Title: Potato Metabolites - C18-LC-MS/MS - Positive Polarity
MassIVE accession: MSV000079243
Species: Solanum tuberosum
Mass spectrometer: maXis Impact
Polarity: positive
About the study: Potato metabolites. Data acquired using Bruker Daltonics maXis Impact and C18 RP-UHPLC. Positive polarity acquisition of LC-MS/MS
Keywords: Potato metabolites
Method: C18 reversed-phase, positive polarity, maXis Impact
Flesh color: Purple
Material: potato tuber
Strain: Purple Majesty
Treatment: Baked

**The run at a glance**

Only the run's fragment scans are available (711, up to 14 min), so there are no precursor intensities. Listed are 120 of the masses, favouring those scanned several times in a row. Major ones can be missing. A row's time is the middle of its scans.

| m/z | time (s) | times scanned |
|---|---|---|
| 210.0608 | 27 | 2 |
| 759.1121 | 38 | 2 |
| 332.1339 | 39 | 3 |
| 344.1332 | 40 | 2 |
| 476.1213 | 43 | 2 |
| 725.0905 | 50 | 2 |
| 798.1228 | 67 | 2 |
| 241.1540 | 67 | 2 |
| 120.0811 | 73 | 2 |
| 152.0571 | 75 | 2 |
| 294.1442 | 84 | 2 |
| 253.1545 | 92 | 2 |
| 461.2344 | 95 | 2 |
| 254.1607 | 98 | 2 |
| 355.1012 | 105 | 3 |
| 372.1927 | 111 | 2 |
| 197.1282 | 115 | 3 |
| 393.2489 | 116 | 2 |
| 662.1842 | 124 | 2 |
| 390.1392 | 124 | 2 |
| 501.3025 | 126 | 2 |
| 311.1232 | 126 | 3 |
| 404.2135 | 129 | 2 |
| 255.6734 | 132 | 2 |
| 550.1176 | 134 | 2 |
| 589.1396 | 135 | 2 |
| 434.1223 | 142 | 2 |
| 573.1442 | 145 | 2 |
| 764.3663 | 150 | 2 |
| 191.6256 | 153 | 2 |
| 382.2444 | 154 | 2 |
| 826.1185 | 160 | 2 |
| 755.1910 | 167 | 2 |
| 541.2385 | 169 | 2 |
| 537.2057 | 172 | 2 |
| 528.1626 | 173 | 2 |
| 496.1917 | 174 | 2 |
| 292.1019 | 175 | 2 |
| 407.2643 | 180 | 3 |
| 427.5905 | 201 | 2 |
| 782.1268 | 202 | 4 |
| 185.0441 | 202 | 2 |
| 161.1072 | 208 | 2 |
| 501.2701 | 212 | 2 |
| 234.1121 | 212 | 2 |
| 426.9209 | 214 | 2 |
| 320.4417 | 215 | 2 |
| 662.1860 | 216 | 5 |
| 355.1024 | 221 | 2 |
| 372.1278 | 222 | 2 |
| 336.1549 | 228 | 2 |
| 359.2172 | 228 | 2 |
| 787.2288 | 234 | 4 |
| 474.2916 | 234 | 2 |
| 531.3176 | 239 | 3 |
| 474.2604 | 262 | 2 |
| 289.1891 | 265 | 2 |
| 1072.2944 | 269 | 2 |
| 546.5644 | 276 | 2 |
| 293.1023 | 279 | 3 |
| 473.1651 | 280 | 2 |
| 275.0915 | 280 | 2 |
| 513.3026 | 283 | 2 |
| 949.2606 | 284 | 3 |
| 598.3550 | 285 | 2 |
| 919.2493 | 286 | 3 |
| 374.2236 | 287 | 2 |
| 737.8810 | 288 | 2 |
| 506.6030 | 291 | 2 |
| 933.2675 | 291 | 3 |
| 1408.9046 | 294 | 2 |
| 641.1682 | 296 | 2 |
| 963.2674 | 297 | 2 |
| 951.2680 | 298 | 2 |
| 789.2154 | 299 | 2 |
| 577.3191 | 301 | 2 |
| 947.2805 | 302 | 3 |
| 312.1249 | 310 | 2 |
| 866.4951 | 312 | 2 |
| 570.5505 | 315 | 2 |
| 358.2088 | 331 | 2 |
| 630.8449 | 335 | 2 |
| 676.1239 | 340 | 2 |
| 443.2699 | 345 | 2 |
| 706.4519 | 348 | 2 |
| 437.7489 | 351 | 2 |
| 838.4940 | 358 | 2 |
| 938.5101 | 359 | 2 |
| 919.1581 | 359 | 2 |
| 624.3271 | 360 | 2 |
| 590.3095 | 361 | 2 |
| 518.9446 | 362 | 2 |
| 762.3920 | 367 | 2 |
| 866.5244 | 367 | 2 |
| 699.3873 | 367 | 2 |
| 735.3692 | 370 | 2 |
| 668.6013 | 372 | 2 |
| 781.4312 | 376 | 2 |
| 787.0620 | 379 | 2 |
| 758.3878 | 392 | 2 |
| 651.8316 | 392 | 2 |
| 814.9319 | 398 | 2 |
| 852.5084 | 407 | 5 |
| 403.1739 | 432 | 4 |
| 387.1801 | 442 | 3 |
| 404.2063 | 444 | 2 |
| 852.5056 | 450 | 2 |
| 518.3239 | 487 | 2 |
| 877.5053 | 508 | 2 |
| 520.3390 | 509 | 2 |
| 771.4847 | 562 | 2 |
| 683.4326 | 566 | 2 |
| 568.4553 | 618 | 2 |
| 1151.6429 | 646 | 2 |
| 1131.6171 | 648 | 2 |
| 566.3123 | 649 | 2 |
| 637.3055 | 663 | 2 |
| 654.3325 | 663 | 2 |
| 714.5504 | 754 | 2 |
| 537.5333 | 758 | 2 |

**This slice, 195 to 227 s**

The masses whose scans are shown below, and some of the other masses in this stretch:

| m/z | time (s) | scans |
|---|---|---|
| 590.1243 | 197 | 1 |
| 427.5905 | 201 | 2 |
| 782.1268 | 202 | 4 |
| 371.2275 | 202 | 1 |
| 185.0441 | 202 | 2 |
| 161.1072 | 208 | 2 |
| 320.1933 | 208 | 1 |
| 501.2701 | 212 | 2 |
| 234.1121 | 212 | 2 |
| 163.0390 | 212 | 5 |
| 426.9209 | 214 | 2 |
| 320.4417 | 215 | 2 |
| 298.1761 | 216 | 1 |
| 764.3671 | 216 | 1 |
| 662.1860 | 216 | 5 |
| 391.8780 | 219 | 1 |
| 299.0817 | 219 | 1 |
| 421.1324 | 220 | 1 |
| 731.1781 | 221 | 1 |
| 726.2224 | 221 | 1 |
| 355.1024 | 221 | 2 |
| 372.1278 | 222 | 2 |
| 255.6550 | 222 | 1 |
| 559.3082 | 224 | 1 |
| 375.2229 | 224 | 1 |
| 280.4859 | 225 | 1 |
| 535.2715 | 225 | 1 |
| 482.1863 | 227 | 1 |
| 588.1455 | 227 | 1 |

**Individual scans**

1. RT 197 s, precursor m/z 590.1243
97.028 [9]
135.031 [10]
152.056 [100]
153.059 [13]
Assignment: C19H25N7O13P+; most likely C19H24N7O13P as [M+H]+. No structure assigned. Likely class: Purine nucleotides.
Candidates for C19H24N7O13P [M+H]+, with the chance of each: Nc1nc2c(ncn2C2OC(CO)C(OP(=O)(O)OCC3OC(n4ccc(=O)[nH]c4=O)C(O)C3O)C2O)c(=O)[nH]1 (0.10); N=c1nc(O)c2ncn(C3OC(COP(=O)(O)OC4C(O)C(CO)OC4n4ccc(O)nc4=O)C(O)C3O)c2[nH]1 (0.06); Nc1nc2c(ncn2C2OC(COP(=O)(O)OC3C(CO)OC(n4ccc(=O)[nH]c4=O)C3O)C(O)C2O)c(=O)[nH]1 (0.05); Nc1nc2c(ncn2C2OC(COP(=O)(O)OCC3OC(n4ccc(=O)[nH]c4=O)C(O)C3O)C(O)C2O)c(=O)[nH]1 (0.04); not listed (0.75)
Peak formulas, by exact mass: 97.028 = C5H5O2+

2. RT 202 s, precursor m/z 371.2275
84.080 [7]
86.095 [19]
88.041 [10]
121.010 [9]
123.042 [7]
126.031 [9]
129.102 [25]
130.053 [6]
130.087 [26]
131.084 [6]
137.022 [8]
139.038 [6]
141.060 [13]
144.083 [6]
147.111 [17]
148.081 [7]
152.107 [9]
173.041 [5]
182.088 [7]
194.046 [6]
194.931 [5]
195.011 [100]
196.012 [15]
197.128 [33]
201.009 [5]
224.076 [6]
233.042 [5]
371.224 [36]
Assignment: Best ion formula, uncertain: C17H31N4O5+. This spectrum alone may not be enough to confirm it.

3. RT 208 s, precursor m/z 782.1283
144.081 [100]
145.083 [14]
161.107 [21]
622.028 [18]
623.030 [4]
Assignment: Small ions: 161.107 C10H13N2+, 144.081 C10H10N+. Formula: undetermined. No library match.

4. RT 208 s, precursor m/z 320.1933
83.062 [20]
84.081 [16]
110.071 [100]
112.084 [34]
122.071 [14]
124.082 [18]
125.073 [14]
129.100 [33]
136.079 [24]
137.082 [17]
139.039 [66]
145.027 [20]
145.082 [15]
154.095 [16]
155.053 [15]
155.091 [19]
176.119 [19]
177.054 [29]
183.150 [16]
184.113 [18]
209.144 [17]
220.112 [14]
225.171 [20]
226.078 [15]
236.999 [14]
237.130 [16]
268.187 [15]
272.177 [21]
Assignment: Small ions: 110.071 C5H8N3+, 84.081 C5H10N+. Formula: undetermined. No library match.

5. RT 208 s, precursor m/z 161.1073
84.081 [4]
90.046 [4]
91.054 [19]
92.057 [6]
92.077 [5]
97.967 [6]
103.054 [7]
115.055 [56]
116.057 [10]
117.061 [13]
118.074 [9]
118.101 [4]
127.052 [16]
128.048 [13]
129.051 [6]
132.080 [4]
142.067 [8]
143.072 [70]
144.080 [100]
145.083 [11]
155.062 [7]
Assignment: [M+H]+ of C10H12N2, probably Tryptamine, NCCc1c[nH]c2ccccc12. Likely class: Indoles and derivatives.
Candidates for C10H12N2 [M+H]+, with the chance of each: Tryptamine, NCCc1c[nH]c2ccccc12 (0.79); not listed (0.21)
Peak formulas, by exact mass: 84.081 = C5H10N+ (loss of C5H3N); 91.054 = C7H7+ (loss of C3H6N2); 103.054 = C8H7+ (loss of C2H6N2); 115.055 = C9H7+ (loss of CH6N2); 132.080 = C9H10N+ (loss of CH3N); 143.072 = C10H9N+•; 144.080 = C10H10N+ (loss of NH3)

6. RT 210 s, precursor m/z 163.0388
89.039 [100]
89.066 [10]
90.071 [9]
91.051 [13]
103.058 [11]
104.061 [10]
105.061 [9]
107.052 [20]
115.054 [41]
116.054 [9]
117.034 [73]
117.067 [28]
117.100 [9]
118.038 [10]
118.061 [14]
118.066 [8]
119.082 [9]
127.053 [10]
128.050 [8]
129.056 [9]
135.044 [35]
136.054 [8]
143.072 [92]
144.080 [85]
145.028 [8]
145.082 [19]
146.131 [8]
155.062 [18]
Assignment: Best ion formula, uncertain: C9H7O3+. Much of the strong signal is not assigned to this ion.

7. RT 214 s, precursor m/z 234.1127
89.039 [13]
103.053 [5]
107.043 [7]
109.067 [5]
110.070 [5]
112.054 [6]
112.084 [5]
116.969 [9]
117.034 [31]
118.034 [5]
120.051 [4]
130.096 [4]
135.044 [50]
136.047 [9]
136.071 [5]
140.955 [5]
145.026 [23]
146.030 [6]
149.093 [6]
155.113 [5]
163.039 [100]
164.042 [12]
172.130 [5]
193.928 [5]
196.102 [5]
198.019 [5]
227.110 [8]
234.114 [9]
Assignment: The ion is C13H16NO3+. This scan alone may not settle the call.
Peak formulas, by exact mass: 89.039 = C7H5+; 103.053 = C8H7+; 117.034 = C8H5O+; 135.044 = C8H7O2+ (loss of C5H9NO); 163.039 = C9H7O3+ (loss of C4H9N); 234.114 = precursor

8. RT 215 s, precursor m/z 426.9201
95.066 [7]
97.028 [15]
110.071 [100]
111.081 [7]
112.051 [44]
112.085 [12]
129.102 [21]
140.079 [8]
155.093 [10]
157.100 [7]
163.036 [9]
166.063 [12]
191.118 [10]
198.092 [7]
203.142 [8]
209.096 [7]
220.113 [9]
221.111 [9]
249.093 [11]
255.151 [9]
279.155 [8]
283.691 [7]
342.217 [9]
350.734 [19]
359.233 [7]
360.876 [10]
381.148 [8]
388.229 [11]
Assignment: Small ions: 111.081 C7H11O+. Formula: undetermined. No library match.

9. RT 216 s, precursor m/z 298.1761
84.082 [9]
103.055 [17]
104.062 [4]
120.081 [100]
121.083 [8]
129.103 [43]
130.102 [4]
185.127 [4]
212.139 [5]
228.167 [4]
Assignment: Small ions: 103.055 C8H7+. Candidate ion formulas, none certain: C14H24N3O4+ 0.39. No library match.

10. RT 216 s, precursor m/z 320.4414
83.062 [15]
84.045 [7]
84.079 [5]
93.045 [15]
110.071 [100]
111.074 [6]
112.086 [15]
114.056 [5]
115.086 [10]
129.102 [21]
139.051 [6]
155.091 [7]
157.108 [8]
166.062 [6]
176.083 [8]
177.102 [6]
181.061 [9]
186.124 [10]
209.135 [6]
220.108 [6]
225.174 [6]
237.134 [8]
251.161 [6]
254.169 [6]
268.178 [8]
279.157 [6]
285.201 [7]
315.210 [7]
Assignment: Small ions: 115.086 C5H11N2O+, 114.056 C5H8NO2+, 84.045 C4H6NO+. Formula: undetermined. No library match.

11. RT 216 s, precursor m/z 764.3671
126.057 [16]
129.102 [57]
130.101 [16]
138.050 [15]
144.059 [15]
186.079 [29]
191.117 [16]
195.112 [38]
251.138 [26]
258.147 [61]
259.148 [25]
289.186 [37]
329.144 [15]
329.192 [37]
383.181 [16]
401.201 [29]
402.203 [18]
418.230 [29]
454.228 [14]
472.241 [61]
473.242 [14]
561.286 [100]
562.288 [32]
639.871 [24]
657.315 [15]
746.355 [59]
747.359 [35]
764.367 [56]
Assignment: Tentatively CC(=O)NC1C(O)OC(CO)C(O)C1OC(C)C(=O)NC(C)C(=O)NC(CCC(=O)NC(CCCCN)C(=O)NC(C)C(=O)NC(C)C(=O)O)C(=O)O or a related isomer (C31H53N7O15, [M+H]+). Likely class: Polypeptides.
Candidates for C31H53N7O15 [M+H]+, with the chance of each: CC(=O)NC1C(O)OC(CO)C(O)C1OC(C)C(=O)NC(C)C(=O)NC(CCC(=O)NC(CCCCN)C(=O)NC(C)C(=O)NC(C)C(=O)O)C(=O)O (0.49); not listed (0.51)
Peak formulas, by exact mass: 186.079 = C11H10N2O+•; 191.117 = C11H15N2O+; 251.138 = C13H19N2O3+; 289.186 = C12H25N4O4+; 657.315 = C26H49N4O15+; 746.355 = C31H52N7O14+ (loss of H2O); 764.367 = precursor

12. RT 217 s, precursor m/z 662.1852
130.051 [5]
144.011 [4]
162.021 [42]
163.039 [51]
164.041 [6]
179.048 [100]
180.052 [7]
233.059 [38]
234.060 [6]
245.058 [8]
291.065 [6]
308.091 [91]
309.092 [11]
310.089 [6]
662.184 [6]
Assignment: C26H36N3O15S+; most likely C26H35N3O15S as [M+H]+. No structure assigned. Likely class: Carboxylic acids and derivatives.
Peak formulas, by exact mass: 130.051 = C5H8NO3+; 144.011 = C5H6NO2S+; 162.021 = C5H8NO3S+; 163.039 = C9H7O3+; 662.184 = precursor

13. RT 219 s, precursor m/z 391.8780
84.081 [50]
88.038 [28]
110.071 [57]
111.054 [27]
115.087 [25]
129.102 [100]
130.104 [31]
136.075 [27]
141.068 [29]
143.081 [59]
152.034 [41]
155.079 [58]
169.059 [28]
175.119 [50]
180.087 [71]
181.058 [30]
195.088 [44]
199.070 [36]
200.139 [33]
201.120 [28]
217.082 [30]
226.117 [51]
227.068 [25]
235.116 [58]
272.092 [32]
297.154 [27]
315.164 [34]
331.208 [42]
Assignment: Small ions: 143.081 C6H11N2O2+, 115.087 C5H11N2O+, 110.071 C5H8N3+, 84.081 C5H10N+. Formula: undetermined. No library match.

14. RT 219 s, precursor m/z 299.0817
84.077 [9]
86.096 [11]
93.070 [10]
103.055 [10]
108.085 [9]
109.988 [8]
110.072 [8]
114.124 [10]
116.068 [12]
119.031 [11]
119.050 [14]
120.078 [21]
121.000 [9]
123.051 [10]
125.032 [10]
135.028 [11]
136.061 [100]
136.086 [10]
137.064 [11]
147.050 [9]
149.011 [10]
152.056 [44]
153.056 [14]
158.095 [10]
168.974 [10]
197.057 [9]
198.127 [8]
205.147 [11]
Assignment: Mass differences fit C6H8O6 to 123.051. Small ions: 103.055 C8H7+, 93.070 C7H9+, 86.096 C5H12N+. Formula: undetermined. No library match.

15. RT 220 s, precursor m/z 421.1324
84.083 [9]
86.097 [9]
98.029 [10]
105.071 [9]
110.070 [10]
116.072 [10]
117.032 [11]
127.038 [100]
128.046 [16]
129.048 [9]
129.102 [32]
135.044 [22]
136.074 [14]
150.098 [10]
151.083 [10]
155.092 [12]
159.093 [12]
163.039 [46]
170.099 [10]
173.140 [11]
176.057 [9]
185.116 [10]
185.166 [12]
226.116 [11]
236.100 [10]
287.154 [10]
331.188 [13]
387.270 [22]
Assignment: Small ions: 86.097 C5H12N+. Formula: undetermined. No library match.

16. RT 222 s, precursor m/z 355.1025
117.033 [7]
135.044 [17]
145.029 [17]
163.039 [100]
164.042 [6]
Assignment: [M+H]+ of Chlorogenic Acid (C16H18O9); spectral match. O=C(C=Cc1ccc(O)c(O)c1)OC1CC(O)(C(=O)O)CC(O)C1O The isomer Cryptochlorogenic acid (O=C(C=Cc1ccc(O)c(O)c1)OC1C(O)CC(O)(C(=O)O)CC1O) fits about as well. Compound class: Organic oxygen compounds > Organooxygen compounds.
Peak formulas, by exact mass: 117.033 = C8H5O+; 135.044 = C8H7O2+; 145.029 = C9H5O2+; 163.039 = C9H7O3+

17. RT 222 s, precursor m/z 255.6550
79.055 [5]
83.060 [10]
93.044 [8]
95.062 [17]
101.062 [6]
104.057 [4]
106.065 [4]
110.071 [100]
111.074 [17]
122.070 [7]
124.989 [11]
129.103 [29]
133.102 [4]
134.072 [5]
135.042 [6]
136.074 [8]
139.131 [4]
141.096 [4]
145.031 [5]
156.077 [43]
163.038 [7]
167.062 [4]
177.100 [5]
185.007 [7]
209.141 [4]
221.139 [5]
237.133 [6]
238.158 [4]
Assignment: Formula: undetermined. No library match.

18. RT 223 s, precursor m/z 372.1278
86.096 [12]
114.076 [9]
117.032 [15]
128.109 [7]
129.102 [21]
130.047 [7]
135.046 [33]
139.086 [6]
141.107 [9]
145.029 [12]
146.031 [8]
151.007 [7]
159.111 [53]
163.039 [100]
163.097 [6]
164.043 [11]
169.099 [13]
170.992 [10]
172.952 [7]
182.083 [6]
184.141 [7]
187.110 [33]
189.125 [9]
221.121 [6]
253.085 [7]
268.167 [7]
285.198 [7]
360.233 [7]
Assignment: Appears at about the same time as scan 16, and the two masses fit one molecule, C16H18O9, as [M+H]+ there and [M+NH4]+ here. The ion is then C16H22NO9+.

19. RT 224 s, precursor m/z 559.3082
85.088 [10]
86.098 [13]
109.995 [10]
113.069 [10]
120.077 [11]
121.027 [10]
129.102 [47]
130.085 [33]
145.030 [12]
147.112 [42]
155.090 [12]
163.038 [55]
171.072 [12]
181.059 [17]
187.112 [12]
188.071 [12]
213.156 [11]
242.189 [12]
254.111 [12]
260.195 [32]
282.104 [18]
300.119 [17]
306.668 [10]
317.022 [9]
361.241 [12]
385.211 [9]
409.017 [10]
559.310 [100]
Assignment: Small ions: 147.112 C6H15N2O2+. Formula: undetermined. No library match.

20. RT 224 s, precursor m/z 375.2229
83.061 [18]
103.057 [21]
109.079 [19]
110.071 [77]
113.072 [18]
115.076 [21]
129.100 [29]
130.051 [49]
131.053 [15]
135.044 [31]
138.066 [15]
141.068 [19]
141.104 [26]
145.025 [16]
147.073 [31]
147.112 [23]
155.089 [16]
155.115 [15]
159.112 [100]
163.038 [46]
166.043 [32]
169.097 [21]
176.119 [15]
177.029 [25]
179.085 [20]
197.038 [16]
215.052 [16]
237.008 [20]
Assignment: Small ions: 147.112 C6H15N2O2+, 115.076 C6H11O2+, 113.072 C5H9N2O+, 83.061 C4H7N2+. Formula: undetermined. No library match.

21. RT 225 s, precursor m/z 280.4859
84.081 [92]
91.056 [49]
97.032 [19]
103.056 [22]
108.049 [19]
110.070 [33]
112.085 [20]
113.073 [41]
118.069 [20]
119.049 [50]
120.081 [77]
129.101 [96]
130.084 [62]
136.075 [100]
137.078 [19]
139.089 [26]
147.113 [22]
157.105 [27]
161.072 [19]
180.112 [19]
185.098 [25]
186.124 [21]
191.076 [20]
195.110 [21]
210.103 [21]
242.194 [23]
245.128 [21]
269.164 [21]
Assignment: Formula: undetermined. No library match.

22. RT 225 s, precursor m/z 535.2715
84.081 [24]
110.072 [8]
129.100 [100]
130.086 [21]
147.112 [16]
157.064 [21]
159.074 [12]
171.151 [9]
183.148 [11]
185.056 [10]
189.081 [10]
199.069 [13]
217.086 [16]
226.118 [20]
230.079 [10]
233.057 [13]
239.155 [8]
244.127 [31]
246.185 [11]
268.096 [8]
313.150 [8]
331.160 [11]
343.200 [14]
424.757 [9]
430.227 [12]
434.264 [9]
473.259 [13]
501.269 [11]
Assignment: Small ions: 147.112 C6H15N2O2+, 84.081 C5H10N+. Formula: undetermined. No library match.

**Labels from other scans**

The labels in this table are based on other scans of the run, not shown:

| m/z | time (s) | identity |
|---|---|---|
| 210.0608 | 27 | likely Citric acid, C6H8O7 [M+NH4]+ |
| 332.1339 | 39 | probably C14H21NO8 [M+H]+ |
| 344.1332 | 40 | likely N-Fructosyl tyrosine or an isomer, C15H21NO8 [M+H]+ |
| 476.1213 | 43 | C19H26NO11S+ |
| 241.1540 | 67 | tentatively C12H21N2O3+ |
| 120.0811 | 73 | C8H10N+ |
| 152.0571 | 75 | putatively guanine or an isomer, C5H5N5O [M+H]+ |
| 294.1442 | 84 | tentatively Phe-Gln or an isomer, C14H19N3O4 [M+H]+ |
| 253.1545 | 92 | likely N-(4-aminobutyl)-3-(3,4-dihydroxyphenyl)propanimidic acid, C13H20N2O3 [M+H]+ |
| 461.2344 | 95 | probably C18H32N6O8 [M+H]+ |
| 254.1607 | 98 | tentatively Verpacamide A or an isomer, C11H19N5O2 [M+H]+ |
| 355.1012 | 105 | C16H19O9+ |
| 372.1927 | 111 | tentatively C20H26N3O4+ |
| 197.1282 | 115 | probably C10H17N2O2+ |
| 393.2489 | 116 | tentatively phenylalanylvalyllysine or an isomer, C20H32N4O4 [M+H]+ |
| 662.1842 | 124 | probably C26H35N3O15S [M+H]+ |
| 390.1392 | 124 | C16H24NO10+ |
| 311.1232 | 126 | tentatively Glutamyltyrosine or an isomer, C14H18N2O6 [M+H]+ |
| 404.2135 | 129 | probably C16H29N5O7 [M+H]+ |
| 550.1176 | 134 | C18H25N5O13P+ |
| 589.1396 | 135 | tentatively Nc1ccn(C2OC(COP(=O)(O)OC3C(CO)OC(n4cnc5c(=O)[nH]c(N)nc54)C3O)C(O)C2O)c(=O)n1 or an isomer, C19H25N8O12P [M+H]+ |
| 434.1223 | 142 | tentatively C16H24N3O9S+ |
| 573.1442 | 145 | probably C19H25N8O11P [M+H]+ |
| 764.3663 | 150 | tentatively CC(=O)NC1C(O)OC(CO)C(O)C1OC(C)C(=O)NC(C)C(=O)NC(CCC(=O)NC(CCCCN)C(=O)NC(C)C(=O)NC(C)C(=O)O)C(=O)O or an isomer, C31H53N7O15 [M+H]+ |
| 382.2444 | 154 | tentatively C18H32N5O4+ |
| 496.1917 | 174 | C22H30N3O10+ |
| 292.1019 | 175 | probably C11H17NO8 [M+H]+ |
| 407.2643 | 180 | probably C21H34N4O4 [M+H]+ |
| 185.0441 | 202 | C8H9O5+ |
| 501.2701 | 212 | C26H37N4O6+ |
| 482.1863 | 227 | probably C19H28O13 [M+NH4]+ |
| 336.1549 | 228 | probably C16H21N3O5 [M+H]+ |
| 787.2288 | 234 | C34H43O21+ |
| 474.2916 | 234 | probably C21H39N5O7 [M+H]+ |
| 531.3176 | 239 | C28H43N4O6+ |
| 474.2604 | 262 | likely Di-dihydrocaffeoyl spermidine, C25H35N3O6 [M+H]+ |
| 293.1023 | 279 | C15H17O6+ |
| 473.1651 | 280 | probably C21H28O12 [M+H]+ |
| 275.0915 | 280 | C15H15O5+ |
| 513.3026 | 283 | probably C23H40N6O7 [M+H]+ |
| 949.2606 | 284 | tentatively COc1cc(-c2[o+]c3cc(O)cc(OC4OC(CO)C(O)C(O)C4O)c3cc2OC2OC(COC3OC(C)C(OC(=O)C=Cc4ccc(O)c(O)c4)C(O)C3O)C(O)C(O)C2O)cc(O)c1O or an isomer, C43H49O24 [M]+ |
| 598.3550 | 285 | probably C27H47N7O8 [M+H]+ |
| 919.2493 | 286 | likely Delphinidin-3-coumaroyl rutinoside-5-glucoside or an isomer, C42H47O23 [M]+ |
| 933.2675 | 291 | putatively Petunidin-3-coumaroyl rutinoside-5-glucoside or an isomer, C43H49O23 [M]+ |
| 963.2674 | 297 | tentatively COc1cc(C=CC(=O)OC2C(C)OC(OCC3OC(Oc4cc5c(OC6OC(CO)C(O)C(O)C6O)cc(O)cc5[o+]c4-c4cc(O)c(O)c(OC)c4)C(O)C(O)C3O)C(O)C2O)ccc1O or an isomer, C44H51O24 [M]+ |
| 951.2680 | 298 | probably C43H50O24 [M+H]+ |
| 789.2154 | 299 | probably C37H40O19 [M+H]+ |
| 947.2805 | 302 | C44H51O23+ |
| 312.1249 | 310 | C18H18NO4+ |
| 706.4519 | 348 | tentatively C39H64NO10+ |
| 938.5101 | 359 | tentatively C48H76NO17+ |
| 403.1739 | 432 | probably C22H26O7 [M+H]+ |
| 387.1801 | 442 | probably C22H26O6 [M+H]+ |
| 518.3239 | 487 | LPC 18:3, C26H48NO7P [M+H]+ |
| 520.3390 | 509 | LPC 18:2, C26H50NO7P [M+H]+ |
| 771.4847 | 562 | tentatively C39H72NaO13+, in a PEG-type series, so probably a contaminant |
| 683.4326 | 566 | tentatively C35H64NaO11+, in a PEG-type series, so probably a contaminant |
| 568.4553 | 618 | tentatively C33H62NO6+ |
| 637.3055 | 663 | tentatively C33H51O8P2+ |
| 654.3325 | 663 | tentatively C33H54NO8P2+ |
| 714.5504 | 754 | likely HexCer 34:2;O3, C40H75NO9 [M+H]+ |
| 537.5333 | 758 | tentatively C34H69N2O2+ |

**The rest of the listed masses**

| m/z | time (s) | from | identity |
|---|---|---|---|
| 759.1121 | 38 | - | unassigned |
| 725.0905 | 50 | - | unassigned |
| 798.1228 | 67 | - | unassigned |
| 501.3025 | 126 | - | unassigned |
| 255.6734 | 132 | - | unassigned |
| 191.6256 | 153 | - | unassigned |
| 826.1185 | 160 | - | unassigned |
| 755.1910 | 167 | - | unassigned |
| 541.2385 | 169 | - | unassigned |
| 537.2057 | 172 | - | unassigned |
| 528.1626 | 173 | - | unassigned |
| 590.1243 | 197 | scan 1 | probably C19H24N7O13P [M+H]+ |
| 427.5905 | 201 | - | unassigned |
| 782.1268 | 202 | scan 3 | unassigned |
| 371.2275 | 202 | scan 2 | tentatively C17H31N4O5+ |
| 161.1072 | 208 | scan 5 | likely Tryptamine, C10H12N2 [M+H]+ |
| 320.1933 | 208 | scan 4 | unassigned |
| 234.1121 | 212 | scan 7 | probably C13H16NO3+ |
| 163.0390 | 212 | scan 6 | tentatively C9H7O3+ (the spectrum may be mixed) |
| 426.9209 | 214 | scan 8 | unassigned |
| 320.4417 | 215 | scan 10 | unassigned |
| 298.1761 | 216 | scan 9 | unassigned |
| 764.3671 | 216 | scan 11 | tentatively CC(=O)NC1C(O)OC(CO)C(O)C1OC(C)C(=O)NC(C)C(=O)NC(CCC(=O)NC(CCCCN)C(=O)NC(C)C(=O)NC(C)C(=O)O)C(=O)O or an isomer, C31H53N7O15 [M+H]+ |
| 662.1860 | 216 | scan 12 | probably C26H35N3O15S [M+H]+ |
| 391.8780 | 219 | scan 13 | unassigned |
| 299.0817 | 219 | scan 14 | unassigned |
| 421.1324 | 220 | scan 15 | unassigned |
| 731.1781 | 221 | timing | probably [2M+Na]+ of the molecule that gives 355.1024 (putatively Chlorogenic Acid or an isomer) |
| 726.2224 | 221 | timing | probably [2M+NH4]+ of the molecule that gives 355.1024 (putatively Chlorogenic Acid or an isomer) |
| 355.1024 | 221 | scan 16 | putatively Chlorogenic Acid or an isomer, C16H18O9 [M+H]+ |
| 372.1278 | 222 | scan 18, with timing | probably [M+NH4]+ of the molecule that gives 355.1024 (putatively Chlorogenic Acid or an isomer) |
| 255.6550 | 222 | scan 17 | unassigned |
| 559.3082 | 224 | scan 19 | unassigned |
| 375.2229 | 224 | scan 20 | unassigned |
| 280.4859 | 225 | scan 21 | unassigned |
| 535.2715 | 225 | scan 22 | unassigned |
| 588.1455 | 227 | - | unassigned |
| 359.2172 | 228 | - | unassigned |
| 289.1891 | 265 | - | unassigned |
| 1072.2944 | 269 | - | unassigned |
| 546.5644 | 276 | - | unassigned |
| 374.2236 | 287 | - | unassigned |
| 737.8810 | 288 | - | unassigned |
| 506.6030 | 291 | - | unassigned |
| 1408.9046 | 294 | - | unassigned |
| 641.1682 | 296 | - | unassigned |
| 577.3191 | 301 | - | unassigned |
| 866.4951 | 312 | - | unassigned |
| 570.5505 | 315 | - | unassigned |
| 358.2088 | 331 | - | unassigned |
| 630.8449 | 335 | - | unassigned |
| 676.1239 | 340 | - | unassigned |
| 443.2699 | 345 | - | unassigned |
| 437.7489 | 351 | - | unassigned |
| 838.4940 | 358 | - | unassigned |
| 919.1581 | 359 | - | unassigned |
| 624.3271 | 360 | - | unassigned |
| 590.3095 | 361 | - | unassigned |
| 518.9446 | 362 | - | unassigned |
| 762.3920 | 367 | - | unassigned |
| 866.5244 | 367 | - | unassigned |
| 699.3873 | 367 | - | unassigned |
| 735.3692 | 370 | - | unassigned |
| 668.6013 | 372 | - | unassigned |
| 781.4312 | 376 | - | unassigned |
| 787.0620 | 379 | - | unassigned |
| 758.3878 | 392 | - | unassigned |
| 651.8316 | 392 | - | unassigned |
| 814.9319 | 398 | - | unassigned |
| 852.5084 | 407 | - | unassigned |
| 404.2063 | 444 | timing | probably [M+NH4]+ of the molecule that gives 387.1801 (C22H26O6) |
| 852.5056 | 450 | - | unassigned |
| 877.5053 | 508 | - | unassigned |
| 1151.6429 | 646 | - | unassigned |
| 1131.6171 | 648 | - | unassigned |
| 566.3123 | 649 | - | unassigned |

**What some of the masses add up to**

- At 221 s, 4 masses probably come from one molecule, putatively Chlorogenic Acid or an isomer (C16H18O9): 355.1024 [M+H]+, 372.1278 [M+NH4]+, 731.1781 [2M+Na]+ and 726.2224 [2M+NH4]+.
- At 442 s, 2 masses probably come from one molecule, C22H26O6: 387.1801 [M+H]+ and 404.2063 [M+NH4]+.